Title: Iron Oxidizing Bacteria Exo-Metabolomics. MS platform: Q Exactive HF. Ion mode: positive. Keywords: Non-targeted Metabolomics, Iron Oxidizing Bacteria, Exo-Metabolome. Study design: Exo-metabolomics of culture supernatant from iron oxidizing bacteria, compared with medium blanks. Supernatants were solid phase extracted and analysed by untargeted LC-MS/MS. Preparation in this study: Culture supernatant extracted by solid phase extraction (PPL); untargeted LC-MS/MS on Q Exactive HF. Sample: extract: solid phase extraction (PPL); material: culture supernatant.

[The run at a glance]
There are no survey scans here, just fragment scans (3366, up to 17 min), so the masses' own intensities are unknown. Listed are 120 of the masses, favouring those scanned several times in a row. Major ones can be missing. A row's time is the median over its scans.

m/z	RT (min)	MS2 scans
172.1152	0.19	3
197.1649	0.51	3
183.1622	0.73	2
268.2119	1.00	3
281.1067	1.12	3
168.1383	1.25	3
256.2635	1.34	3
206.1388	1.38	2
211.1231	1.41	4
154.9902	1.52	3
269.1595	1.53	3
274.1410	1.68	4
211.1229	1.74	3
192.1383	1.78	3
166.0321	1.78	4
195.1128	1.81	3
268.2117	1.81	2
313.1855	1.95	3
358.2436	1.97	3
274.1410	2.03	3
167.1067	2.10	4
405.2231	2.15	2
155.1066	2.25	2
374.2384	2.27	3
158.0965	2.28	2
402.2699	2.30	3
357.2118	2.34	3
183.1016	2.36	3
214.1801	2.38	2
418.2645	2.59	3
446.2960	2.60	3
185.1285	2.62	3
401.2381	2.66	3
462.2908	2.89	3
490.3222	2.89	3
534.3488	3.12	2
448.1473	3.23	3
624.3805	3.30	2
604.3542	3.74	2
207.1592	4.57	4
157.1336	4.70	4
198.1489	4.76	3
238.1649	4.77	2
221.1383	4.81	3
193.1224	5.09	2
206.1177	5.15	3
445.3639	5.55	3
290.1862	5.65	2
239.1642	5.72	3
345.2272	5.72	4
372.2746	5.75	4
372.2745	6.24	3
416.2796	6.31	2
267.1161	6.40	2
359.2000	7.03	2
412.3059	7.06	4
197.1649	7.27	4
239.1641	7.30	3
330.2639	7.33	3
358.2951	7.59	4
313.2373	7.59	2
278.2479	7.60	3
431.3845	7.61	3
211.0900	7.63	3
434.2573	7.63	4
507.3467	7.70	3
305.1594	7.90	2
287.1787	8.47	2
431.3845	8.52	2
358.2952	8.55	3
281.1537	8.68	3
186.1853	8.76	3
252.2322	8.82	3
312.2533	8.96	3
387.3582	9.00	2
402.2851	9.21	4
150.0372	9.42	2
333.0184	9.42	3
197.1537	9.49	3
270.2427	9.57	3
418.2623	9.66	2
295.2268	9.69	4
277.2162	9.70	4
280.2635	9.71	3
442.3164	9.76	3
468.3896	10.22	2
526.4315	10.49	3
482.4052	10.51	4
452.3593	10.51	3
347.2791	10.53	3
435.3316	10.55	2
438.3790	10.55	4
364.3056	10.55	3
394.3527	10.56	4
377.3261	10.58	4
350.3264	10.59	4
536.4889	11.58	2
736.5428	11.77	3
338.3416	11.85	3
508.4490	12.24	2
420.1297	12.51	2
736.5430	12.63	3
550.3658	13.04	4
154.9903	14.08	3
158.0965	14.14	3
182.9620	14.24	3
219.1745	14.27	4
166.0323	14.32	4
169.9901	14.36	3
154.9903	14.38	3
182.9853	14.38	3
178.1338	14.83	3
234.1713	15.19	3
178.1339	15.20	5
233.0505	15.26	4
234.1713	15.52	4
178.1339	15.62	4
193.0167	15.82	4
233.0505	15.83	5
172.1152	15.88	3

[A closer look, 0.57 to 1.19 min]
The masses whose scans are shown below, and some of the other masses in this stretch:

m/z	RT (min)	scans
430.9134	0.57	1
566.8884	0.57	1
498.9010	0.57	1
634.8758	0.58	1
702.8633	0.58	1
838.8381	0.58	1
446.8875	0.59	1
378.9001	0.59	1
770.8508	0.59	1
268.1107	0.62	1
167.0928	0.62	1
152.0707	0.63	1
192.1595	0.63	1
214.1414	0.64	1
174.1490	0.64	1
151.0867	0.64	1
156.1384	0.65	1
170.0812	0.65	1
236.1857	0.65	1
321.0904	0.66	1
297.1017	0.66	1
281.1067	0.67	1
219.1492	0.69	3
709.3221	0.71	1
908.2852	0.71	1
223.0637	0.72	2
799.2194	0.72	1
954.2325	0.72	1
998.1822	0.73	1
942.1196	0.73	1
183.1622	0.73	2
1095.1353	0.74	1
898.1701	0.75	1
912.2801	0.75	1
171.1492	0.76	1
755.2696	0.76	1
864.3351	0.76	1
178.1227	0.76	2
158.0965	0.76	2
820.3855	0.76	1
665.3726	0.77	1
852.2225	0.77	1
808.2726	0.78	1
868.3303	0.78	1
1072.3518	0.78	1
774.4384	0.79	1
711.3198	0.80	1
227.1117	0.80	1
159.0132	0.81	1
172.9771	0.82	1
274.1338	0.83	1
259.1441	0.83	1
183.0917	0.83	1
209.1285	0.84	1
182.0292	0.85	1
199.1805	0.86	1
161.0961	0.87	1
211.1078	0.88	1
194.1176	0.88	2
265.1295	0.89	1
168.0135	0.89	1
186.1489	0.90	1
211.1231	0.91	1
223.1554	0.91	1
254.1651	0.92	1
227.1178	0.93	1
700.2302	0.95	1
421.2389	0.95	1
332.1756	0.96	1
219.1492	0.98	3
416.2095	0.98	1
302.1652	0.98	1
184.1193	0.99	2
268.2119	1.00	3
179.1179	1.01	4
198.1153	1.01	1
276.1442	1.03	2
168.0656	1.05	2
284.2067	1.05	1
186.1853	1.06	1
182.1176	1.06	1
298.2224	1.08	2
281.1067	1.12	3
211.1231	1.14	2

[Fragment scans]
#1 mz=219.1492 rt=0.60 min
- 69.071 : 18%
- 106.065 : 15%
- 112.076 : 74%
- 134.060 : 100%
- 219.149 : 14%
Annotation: C13H19N2O+; most likely C13H18N2O as [M+H]+. No structure assigned.
Chance of each structure for C13H18N2O [M+H]+:
N-methyl-N-phenylpiperidine-1-carboxamide, CN(C(=O)N1CCCCC1)c1ccccc1 (0.17)
none of these (0.83)
Peak formulas, by exact mass:
m/z 219.149 C13H19N2O+ (precursor)
m/z 134.060 C8H8NO+ (loss of C5H11N)
m/z 112.076 C6H10NO+
m/z 106.065 C7H8N+
m/z 69.071 C5H9+

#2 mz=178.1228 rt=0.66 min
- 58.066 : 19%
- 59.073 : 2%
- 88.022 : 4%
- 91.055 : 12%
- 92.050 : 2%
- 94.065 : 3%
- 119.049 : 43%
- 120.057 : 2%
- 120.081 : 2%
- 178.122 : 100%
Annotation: The ion is C11H16NO+.
Chance of each structure for C11H16NO [M]+:
(3-formylphenyl)methyl-trimethylazanium, C[N+](C)(C)Cc1cccc(C=O)c1 (0.34)
(2-formylphenyl)methyl-trimethylazanium, C[N+](C)(C)Cc1ccccc1C=O (0.27)
trimethyl(phenacyl)azanium, C[N+](C)(C)CC(=O)c1ccccc1 (0.16)
(4-formylphenyl)methyl-trimethylazanium, C[N+](C)(C)Cc1ccc(C=O)cc1 (0.04)
none of these (0.19)
Peak formulas, by exact mass:
m/z 178.122 C11H16NO+ (precursor)
m/z 120.081 C8H10N+ (loss of C3H6O)
m/z 119.049 C8H7O+ (loss of C3H9N)
m/z 94.065 C6H8N+ (loss of C5H8O)
m/z 91.055 C7H7+ (loss of C4H9NO)
m/z 58.066 C3H8N+

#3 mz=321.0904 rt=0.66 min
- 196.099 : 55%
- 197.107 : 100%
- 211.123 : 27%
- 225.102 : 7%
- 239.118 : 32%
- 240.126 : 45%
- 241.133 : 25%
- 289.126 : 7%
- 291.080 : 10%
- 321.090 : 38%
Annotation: Mass differences fit CH2O to 291.080, SO3 to 241.133. Formula candidates: C15H17N2O4S+, score 0.78. If right, neutral C15H16N2O4S, [M+H]+. If C15H17N2O4S+: fragment formulas: 291.080 C14H15N2O3S+, 241.133 C15H17N2O+, 239.118 C15H15N2O+, 225.102 C14H13N2O+, 211.123 C14H15N2+, 197.107 C13H13N2+.

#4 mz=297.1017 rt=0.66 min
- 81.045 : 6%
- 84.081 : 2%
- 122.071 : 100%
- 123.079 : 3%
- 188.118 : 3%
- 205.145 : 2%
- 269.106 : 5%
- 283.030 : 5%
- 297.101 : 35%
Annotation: Best ion formula, uncertain: C12H17N4O3S+.
Peak formulas, by exact mass:
m/z 297.101 C12H17N4O3S+ (precursor)
m/z 269.106 C11H17N4O2S+ (loss of CO)
m/z 122.071 C6H8N3+
m/z 81.045 C4H5N2+

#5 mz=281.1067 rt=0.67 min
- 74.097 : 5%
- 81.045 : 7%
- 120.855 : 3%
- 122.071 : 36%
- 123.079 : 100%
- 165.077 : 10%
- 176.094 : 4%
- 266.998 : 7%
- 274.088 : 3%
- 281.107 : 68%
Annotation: [M+H]+ of C12H16N4O2S; best candidate, uncertain: Cc1ncc(Cn2c(C)c(CCO)sc2=O)c(N)n1.
Chance of each structure for C12H16N4O2S [M+H]+:
Cc1ncc(Cn2c(C)c(CCO)sc2=O)c(N)n1 (0.65)
none of these (0.35)
Peak formulas, by exact mass:
m/z 281.107 C12H17N4O2S+ (precursor)
m/z 165.077 C7H9N4O+
m/z 123.079 C6H9N3+•
m/z 122.071 C6H8N3+
m/z 81.045 C4H5N2+
m/z 74.097 C4H12N+

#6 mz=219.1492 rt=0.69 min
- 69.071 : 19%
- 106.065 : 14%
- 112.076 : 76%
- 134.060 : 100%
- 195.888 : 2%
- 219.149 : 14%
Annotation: C13H19N2O+; most likely C13H18N2O as [M+H]+. No structure assigned.
Chance of each structure for C13H18N2O [M+H]+:
N-methyl-N-phenylpiperidine-1-carboxamide, CN(C(=O)N1CCCCC1)c1ccccc1 (0.17)
none of these (0.83)
Peak formulas, by exact mass:
m/z 219.149 C13H19N2O+ (precursor)
m/z 134.060 C8H8NO+ (loss of C5H11N)
m/z 112.076 C6H10NO+
m/z 106.065 C7H8N+
m/z 69.071 C5H9+

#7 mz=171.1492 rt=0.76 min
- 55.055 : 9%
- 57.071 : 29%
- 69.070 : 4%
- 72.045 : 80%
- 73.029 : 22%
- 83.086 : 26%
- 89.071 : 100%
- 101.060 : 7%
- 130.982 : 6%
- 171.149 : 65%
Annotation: C9H19N2O+; most likely C9H18N2O as [M+H]+. No structure assigned.
Chance of each structure for C9H18N2O [M+H]+:
3-Cyclohexyl-1,1-dimethylurea, CN(C)C(=O)NC1CCCCC1 (0.43)
none of these (0.57)
Peak formulas, by exact mass:
m/z 171.149 C9H19N2O+ (precursor)
m/z 89.071 C3H9N2O+ (loss of C6H10)
m/z 83.086 C6H11+ (loss of C3H8N2O)
m/z 72.045 C3H6NO+ (loss of C6H13N)
m/z 69.070 C5H9+
m/z 57.071 C4H9+
m/z 55.055 C4H7+

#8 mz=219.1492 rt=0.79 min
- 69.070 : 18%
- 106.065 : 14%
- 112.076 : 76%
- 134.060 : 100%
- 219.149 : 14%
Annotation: C13H19N2O+; most likely C13H18N2O as [M+H]+. No structure assigned.
Chance of each structure for C13H18N2O [M+H]+:
N-methyl-N-phenylpiperidine-1-carboxamide, CN(C(=O)N1CCCCC1)c1ccccc1 (0.17)
none of these (0.83)
Peak formulas, by exact mass:
m/z 219.149 C13H19N2O+ (precursor)
m/z 134.060 C8H8NO+ (loss of C5H11N)
m/z 112.076 C6H10NO+
m/z 106.065 C7H8N+
m/z 69.070 C5H9+

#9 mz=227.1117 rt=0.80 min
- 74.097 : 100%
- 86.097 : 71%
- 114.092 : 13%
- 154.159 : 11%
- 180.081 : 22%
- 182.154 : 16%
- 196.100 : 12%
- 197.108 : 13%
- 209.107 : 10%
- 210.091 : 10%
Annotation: By mass alone: 74.097 C4H12N+.

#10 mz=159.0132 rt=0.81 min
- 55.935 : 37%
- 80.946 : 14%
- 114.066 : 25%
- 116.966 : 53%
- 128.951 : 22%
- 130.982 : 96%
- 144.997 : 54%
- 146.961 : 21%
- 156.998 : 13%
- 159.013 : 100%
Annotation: Reads as inorganic or metal-containing ion.

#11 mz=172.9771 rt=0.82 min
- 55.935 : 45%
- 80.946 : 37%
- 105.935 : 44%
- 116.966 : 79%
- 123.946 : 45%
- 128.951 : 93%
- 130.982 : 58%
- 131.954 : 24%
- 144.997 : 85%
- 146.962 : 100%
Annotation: Reads as inorganic or metal-containing ion.

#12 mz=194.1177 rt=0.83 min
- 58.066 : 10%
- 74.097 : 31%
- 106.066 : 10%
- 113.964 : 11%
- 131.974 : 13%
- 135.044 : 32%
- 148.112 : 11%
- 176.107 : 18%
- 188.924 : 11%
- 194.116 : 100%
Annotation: Mass differences fit H2O to 176.107, CH2O2 to 148.112, C3H9N to 135.044. Formula candidates: C11H16NO2+, score 0.87. If right, neutral C11H15NO2, [M+H]+. If C11H16NO2+: peaks explained: 176.107 C11H14NO+, 148.112 C10H14N+, 135.044 C8H7O2+, 106.066 C7H8N+, 74.097 C4H12N+, 58.066 C3H8N+.

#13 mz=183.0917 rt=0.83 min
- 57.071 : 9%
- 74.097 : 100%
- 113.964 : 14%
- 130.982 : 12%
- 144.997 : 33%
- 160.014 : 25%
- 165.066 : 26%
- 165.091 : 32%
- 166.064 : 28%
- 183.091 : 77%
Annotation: Best ion formula, uncertain: C12H11N2+. The call may need more than this one scan. Some main peaks are unassigned, so the spectrum may be mixed.

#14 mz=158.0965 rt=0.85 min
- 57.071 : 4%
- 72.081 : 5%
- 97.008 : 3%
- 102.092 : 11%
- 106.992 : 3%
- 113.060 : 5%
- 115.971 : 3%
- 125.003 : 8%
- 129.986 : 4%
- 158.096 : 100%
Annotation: No annotation.

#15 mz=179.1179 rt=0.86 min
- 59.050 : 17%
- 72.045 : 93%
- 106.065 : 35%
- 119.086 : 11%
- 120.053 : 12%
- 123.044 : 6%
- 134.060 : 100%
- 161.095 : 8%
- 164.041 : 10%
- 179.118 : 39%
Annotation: The ion is C10H15N2O+. Likely class: Benzene and substituted derivatives.
Peak formulas, by exact mass:
m/z 179.118 C10H15N2O+ (precursor)
m/z 134.060 C8H8NO+ (loss of C2H7N)
m/z 119.086 C9H11+ (loss of CH4N2O)
m/z 106.065 C7H8N+ (loss of C3H7NO)
m/z 72.045 C3H6NO+
m/z 59.050 C3H7O+

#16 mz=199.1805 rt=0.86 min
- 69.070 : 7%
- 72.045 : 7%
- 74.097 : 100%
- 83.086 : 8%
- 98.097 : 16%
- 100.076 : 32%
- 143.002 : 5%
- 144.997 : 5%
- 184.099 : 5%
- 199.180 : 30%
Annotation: C11H23N2O+; most likely C11H22N2O as [M+H]+. No structure assigned. Likely class: Organic carbonic acids and derivatives.
Chance of each structure for C11H22N2O [M+H]+:
3-cyclohexyl-1,1-diethylurea, CCN(CC)C(=O)NC1CCCCC1 (0.20)
none of these (0.80)
Peak formulas, by exact mass:
m/z 199.180 C11H23N2O+ (precursor)
m/z 100.076 C5H10NO+ (loss of C6H13N)
m/z 98.097 C6H12N+
m/z 83.086 C6H11+
m/z 74.097 C4H12N+
m/z 72.045 C3H6NO+
m/z 69.070 C5H9+

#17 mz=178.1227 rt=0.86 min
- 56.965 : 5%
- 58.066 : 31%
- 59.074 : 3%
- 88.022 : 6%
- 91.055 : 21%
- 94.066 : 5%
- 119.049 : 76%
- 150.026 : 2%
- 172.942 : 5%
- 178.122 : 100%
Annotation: The ion is C11H16NO+.
Chance of each structure for C11H16NO [M]+:
(3-formylphenyl)methyl-trimethylazanium, C[N+](C)(C)Cc1cccc(C=O)c1 (0.34)
(2-formylphenyl)methyl-trimethylazanium, C[N+](C)(C)Cc1ccccc1C=O (0.27)
trimethyl(phenacyl)azanium, C[N+](C)(C)CC(=O)c1ccccc1 (0.16)
(4-formylphenyl)methyl-trimethylazanium, C[N+](C)(C)Cc1ccc(C=O)cc1 (0.04)
none of these (0.19)
Peak formulas, by exact mass:
m/z 178.122 C11H16NO+ (precursor)
m/z 119.049 C8H7O+ (loss of C3H9N)
m/z 94.066 C6H8N+ (loss of C5H8O)
m/z 91.055 C7H7+ (loss of C4H9NO)
m/z 58.066 C3H8N+

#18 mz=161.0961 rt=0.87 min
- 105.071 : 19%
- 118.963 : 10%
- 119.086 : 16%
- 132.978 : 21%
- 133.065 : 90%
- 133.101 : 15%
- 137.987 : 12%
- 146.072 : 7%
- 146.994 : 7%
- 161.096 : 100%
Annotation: The ion is C11H13O+.
Chance of each structure for C11H14O2 [M+H-H2O]+:
Ethyl 3-phenylpropionate, CCOC(=O)CCc1ccccc1 (0.10)
3-(4-ethylphenyl)propanoic Acid, CCc1ccc(CCC(=O)O)cc1 (0.08)
none of these (0.82)
Peak formulas, by exact mass:
m/z 161.096 C11H13O+ (precursor)
m/z 133.101 C10H13+ (loss of CO)
m/z 133.065 C9H9O+ (loss of C2H4)
m/z 119.086 C9H11+ (loss of C2H2O)
m/z 105.071 C8H9+ (loss of C3H4O)

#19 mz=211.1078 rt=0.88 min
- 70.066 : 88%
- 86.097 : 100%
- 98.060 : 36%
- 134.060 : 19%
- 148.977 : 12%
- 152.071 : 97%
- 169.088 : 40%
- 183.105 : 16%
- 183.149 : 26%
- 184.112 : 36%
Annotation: The ion is C10H15N2O3+.
Peak formulas, by exact mass:
m/z 152.071 C8H10NO2+ (loss of C2H5NO)
m/z 134.060 C8H8NO+ (loss of C2H7NO2)
m/z 98.060 C5H8NO+
m/z 86.097 C5H12N+
m/z 70.066 C4H8N+

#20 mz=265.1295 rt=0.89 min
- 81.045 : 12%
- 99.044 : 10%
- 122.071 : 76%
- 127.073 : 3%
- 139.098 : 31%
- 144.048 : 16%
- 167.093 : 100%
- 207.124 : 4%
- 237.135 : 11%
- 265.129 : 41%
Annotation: C12H17N4O3+; most likely C12H16N4O3 as [M+H]+. No structure assigned.
Peak formulas, by exact mass:
m/z 265.129 C12H17N4O3+ (precursor)
m/z 237.135 C11H17N4O2+ (loss of CO)
m/z 167.093 C7H11N4O+ (loss of C5H6O2)
m/z 139.098 C6H11N4+
m/z 122.071 C6H8N3+
m/z 99.044 C5H7O2+
m/z 81.045 C4H5N2+

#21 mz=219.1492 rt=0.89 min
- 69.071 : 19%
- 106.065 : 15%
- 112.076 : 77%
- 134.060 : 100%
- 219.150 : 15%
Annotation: C13H19N2O+; most likely C13H18N2O as [M+H]+. No structure assigned.
Chance of each structure for C13H18N2O [M+H]+:
N-methyl-N-phenylpiperidine-1-carboxamide, CN(C(=O)N1CCCCC1)c1ccccc1 (0.17)
none of these (0.83)
Peak formulas, by exact mass:
m/z 219.150 C13H19N2O+ (precursor)
m/z 134.060 C8H8NO+ (loss of C5H11N)
m/z 112.076 C6H10NO+
m/z 106.065 C7H8N+
m/z 69.071 C5H9+

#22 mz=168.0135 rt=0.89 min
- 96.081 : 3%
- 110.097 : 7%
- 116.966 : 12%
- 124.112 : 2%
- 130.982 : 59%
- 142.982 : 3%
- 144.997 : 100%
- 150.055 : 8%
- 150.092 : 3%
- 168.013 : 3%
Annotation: Reads as inorganic or metal-containing ion. This scan alone may not settle the call.

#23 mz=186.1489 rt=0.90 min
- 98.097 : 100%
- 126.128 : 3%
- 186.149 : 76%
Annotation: C10H20NO2+; most likely C10H19NO2 as [M+H]+. No structure assigned.
Peak formulas, by exact mass:
m/z 186.149 C10H20NO2+ (precursor)
m/z 98.097 C6H12N+ (loss of C4H8O2)

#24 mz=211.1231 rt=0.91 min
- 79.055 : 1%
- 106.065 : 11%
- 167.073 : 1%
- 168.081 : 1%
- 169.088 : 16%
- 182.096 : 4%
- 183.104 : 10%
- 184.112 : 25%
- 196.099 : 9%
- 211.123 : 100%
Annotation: C14H15N2+; most likely C14H14N2 as [M+H]+. No structure assigned.
Chance of each structure for C14H14N2 [M+H]+:
CN(c1ccccc1)c1ccc(C=N)cc1 (in silico) (0.10)
none of these (0.90)
Peak formulas, by exact mass:
m/z 211.123 C14H15N2+ (precursor)
m/z 196.099 C13H12N2+•
m/z 184.112 C13H14N+ (loss of HCN)
m/z 183.104 C13H13N+•
m/z 182.096 C13H12N+ (loss of CH3N)
m/z 169.088 C12H11N+•
m/z 168.081 C12H10N+ (loss of C2H5N)
m/z 106.065 C7H8N+

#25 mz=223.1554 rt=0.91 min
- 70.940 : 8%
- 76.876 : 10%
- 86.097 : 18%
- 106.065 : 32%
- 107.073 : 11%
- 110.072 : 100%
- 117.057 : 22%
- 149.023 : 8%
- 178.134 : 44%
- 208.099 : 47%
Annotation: Best ion formula, uncertain: C11H19N4O+. The call may need more than this one scan.
Chance of each structure for C11H18N4O [M+H]+:
2-amino-N-cyclopentyl-3-(1H-imidazol-5-yl)propanamide, NC(Cc1cnc[nH]1)C(=O)NC1CCCC1 (0.16)
2-(cyclopentylamino)-3-(1H-imidazol-5-yl)propanamide, NC(=O)C(Cc1cnc[nH]1)NC1CCCC1 (0.08)
2-amino-3-(1H-imidazol-5-yl)-1-piperidin-1-ylpropan-1-one, NC(Cc1cnc[nH]1)C(=O)N1CCCCC1 (0.04)
none of these (0.72)
Peak formulas, by exact mass:
m/z 178.134 C10H16N3+ (loss of CH3NO)
m/z 117.057 C8H7N+•
m/z 110.072 C5H8N3+
m/z 107.073 C7H9N+•
m/z 106.065 C7H8N+
m/z 86.097 C5H12N+

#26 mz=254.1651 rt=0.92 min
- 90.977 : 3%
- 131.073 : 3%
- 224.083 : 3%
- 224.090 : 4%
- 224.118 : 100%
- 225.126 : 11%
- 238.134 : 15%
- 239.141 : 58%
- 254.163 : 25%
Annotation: The ion is C16H20N3+.
Peak formulas, by exact mass:
m/z 254.163 C16H20N3+ (precursor)
m/z 239.141 C15H17N3+•
m/z 238.134 C15H16N3+ (loss of CH4)
m/z 225.126 C14H15N3+•
m/z 224.118 C14H14N3+ (loss of C2H6)

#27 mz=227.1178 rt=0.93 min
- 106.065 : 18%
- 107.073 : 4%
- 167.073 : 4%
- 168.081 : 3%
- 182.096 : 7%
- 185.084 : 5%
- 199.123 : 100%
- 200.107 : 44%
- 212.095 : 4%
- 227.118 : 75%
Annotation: The ion is C14H15N2O+.
Peak formulas, by exact mass:
m/z 227.118 C14H15N2O+ (precursor)
m/z 200.107 C13H14NO+ (loss of HCN)
m/z 199.123 C13H15N2+ (loss of CO)
m/z 182.096 C13H12N+ (loss of CH3NO)
m/z 106.065 C7H8N+

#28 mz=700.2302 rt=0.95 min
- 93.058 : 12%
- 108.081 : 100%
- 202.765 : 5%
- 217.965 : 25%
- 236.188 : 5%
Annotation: By mass alone: 108.081 C7H10N+.

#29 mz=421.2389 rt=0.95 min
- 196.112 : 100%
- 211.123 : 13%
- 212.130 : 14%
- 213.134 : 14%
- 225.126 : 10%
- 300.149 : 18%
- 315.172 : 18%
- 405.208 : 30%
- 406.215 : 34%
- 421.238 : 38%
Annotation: C28H29N4+; most likely C28H28N4 as [M+H]+. No structure assigned.
Peak formulas, by exact mass:
m/z 421.238 C28H29N4+ (precursor)
m/z 406.215 C27H26N4+•
m/z 405.208 C27H25N4+ (loss of CH4)
m/z 300.149 C20H18N3+
m/z 225.126 C14H15N3+•
m/z 212.130 C14H16N2+•
m/z 211.123 C14H15N2+
m/z 196.112 C14H14N+

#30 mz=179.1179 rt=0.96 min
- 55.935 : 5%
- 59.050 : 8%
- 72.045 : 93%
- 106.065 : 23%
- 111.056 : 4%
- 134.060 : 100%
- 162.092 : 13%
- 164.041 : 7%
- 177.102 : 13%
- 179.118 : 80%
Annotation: The ion is C10H15N2O+. Likely class: Benzene and substituted derivatives.
Peak formulas, by exact mass:
m/z 179.118 C10H15N2O+ (precursor)
m/z 162.092 C10H12NO+ (loss of NH3)
m/z 134.060 C8H8NO+ (loss of C2H7N)
m/z 111.056 C5H7N2O+ (loss of C5H8)
m/z 106.065 C7H8N+ (loss of C3H7NO)
m/z 72.045 C3H6NO+
m/z 59.050 C3H7O+

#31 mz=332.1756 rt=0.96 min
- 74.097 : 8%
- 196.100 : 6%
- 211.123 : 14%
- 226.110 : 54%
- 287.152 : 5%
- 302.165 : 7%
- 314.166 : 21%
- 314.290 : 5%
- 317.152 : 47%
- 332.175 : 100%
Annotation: Best ion formula, uncertain: C21H22N3O+.
Peak formulas, by exact mass:
m/z 332.175 C21H22N3O+ (precursor)
m/z 317.152 C20H19N3O+•
m/z 314.166 C21H20N3+ (loss of H2O)
m/z 211.123 C14H15N2+
m/z 196.100 C13H12N2+•
m/z 74.097 C4H12N+

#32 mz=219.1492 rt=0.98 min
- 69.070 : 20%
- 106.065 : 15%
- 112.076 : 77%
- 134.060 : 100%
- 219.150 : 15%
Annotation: C13H19N2O+; most likely C13H18N2O as [M+H]+. No structure assigned.
Chance of each structure for C13H18N2O [M+H]+:
N-methyl-N-phenylpiperidine-1-carboxamide, CN(C(=O)N1CCCCC1)c1ccccc1 (0.17)
none of these (0.83)
Peak formulas, by exact mass:
m/z 219.150 C13H19N2O+ (precursor)
m/z 134.060 C8H8NO+ (loss of C5H11N)
m/z 112.076 C6H10NO+
m/z 106.065 C7H8N+
m/z 69.070 C5H9+

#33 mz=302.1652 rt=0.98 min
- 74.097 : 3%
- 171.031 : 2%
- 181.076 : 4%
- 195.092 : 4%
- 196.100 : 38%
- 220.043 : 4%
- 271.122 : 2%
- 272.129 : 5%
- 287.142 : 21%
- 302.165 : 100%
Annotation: C20H20N3+; most likely C20H19N3 as [M+H]+. No structure assigned.
Peak formulas, by exact mass:
m/z 302.165 C20H20N3+ (precursor)
m/z 287.142 C19H17N3+•
m/z 196.100 C13H12N2+•
m/z 195.092 C13H11N2+
m/z 181.076 C12H9N2+
m/z 74.097 C4H12N+

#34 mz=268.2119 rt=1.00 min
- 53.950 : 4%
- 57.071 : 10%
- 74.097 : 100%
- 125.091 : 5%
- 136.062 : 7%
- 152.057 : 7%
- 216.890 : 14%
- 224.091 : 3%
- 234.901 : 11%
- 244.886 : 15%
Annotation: By mass alone: 74.097 C4H12N+, 57.071 C4H9+.

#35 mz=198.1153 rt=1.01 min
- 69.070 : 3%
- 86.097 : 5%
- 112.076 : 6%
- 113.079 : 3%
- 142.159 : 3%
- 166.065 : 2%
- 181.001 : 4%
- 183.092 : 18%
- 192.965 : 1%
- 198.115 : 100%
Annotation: No confident match or formula.

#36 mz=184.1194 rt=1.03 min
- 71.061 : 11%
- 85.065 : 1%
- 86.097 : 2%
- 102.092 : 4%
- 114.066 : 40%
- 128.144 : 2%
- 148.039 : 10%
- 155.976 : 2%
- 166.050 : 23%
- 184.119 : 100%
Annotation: Tentatively Simazine-2-hydroxy, CCNc1nc(O)nc(NCC)n1 or a related isomer (C7H13N5O, [M+H]+).
Chance of each structure for C7H13N5O [M+H]+:
Simazine-2-hydroxy, CCNc1nc(O)nc(NCC)n1 (0.28)
none of these (0.72)
Peak formulas, by exact mass:
m/z 184.119 C7H14N5O+ (precursor)
m/z 114.066 C4H8N3O+ (loss of C3H6N2)
m/z 102.092 C5H12NO+ (loss of C2H2N4)
m/z 86.097 C5H12N+ (loss of C2H2N4O)
m/z 71.061 C3H7N2+

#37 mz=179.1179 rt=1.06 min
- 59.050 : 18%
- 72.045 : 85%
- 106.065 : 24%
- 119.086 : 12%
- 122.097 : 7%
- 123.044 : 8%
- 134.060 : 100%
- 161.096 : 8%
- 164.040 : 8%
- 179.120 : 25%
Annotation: The ion is C10H15N2O+. Likely class: Benzene and substituted derivatives.
Peak formulas, by exact mass:
m/z 179.120 C10H15N2O+ (precursor)
m/z 134.060 C8H8NO+ (loss of C2H7N)
m/z 122.097 C8H12N+ (loss of C2H3NO)
m/z 119.086 C9H11+ (loss of CH4N2O)
m/z 106.065 C7H8N+ (loss of C3H7NO)
m/z 72.045 C3H6NO+
m/z 59.050 C3H7O+

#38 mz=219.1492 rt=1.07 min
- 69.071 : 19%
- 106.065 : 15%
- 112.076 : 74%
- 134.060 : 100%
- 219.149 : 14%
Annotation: C13H19N2O+; most likely C13H18N2O as [M+H]+. No structure assigned.
Chance of each structure for C13H18N2O [M+H]+:
N-methyl-N-phenylpiperidine-1-carboxamide, CN(C(=O)N1CCCCC1)c1ccccc1 (0.17)
none of these (0.83)
Peak formulas, by exact mass:
m/z 219.149 C13H19N2O+ (precursor)
m/z 134.060 C8H8NO+ (loss of C5H11N)
m/z 112.076 C6H10NO+
m/z 106.065 C7H8N+
m/z 69.071 C5H9+

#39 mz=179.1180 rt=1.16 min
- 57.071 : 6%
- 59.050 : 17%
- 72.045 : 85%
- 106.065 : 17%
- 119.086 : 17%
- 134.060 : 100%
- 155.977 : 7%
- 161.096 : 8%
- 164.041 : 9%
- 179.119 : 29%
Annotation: The ion is C10H15N2O+. Likely class: Benzene and substituted derivatives.
Peak formulas, by exact mass:
m/z 179.119 C10H15N2O+ (precursor)
m/z 134.060 C8H8NO+ (loss of C2H7N)
m/z 119.086 C9H11+ (loss of CH4N2O)
m/z 106.065 C7H8N+ (loss of C3H7NO)
m/z 72.045 C3H6NO+
m/z 59.050 C3H7O+
m/z 57.071 C4H9+

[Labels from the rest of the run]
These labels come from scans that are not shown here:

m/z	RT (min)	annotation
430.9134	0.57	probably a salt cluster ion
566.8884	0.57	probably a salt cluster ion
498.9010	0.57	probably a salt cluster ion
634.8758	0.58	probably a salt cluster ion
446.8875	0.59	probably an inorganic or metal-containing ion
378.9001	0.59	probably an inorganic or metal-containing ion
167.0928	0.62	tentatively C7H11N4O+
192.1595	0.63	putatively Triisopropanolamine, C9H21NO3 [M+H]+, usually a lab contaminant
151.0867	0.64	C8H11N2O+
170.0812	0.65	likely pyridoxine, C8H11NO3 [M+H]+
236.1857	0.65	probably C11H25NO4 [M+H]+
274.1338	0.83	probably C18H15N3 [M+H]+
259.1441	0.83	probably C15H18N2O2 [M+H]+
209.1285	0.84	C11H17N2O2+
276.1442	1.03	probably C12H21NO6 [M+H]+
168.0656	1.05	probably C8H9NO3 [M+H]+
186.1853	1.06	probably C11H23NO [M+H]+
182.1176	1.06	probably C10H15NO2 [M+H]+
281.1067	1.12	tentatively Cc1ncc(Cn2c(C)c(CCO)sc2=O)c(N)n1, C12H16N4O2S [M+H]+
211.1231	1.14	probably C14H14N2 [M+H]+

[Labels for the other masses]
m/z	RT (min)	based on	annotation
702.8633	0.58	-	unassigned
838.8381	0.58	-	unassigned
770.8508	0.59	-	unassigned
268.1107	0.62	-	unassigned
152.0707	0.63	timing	probably [M+H-H2O]+ of the molecule that gives 170.0812 (likely pyridoxine)
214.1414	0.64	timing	probably [M+Na]+ of the molecule that gives 192.1595 (putatively Triisopropanolamine), usually a lab contaminant
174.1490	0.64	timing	probably [M+H-H2O]+ of the molecule that gives 192.1595 (putatively Triisopropanolamine), usually a lab contaminant
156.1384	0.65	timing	probably [M+H-2H2O]+ of the molecule that gives 192.1595 (putatively Triisopropanolamine), usually a lab contaminant
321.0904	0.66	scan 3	unassigned
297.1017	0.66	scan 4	tentatively C12H17N4O3S+
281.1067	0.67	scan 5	tentatively Cc1ncc(Cn2c(C)c(CCO)sc2=O)c(N)n1, C12H16N4O2S [M+H]+
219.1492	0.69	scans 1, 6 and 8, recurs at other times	probably C13H18N2O [M+H]+ (perhaps background, or a peak's tail)
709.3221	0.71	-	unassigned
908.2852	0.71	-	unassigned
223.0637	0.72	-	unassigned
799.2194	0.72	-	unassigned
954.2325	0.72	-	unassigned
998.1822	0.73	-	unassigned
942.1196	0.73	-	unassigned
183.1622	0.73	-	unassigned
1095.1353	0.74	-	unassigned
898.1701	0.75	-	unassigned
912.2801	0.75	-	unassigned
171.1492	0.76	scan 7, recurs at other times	probably C9H18N2O [M+H]+ (perhaps background, or a peak's tail)
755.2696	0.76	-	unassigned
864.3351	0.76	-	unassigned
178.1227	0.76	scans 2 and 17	C11H16NO+
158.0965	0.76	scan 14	unassigned
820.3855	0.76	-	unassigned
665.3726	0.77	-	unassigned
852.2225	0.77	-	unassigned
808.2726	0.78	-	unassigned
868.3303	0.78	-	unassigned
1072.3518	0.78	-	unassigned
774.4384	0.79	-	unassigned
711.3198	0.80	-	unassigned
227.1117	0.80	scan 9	unassigned
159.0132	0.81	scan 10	probably an inorganic or metal-containing ion
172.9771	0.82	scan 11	probably an inorganic or metal-containing ion
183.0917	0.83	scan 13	tentatively C12H11N2+ (the spectrum may be mixed)
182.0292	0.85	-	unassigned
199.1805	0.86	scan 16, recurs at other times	probably C11H22N2O [M+H]+ (perhaps background, or a peak's tail)
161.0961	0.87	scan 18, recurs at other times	C11H13O+ (perhaps background, or a peak's tail)
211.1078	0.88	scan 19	C10H15N2O3+
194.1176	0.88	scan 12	unassigned
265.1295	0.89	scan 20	probably C12H16N4O3 [M+H]+
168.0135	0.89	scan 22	probably an inorganic or metal-containing ion
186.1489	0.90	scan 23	probably C10H19NO2 [M+H]+
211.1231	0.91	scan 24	probably C14H14N2 [M+H]+
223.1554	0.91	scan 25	tentatively C11H19N4O+
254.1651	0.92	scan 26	C16H20N3+
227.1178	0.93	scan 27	C14H15N2O+
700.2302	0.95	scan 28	unassigned
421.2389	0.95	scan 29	probably C28H28N4 [M+H]+
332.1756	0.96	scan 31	tentatively C21H22N3O+
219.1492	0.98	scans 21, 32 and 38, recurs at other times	probably C13H18N2O [M+H]+ (perhaps background, or a peak's tail)
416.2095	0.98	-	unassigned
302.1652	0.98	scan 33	probably C20H19N3 [M+H]+
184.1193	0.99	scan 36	tentatively Simazine-2-hydroxy or an isomer, C7H13N5O [M+H]+
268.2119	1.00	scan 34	unassigned
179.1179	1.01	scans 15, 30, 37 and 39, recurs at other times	C10H15N2O+ (perhaps background, or a peak's tail)
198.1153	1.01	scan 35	unassigned
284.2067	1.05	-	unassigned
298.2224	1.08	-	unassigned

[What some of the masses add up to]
- At 0.63 min, 4 masses probably come from one molecule, putatively Triisopropanolamine (C9H21NO3), usually a lab contaminant: 192.1595 [M+H]+, 214.1414 [M+Na]+, 174.1490 [M+H-H2O]+ and 156.1384 [M+H-2H2O]+.
- At 0.65 min, 2 masses probably come from one molecule, likely pyridoxine (C8H11NO3): 170.0812 [M+H]+ and 152.0707 [M+H-H2O]+.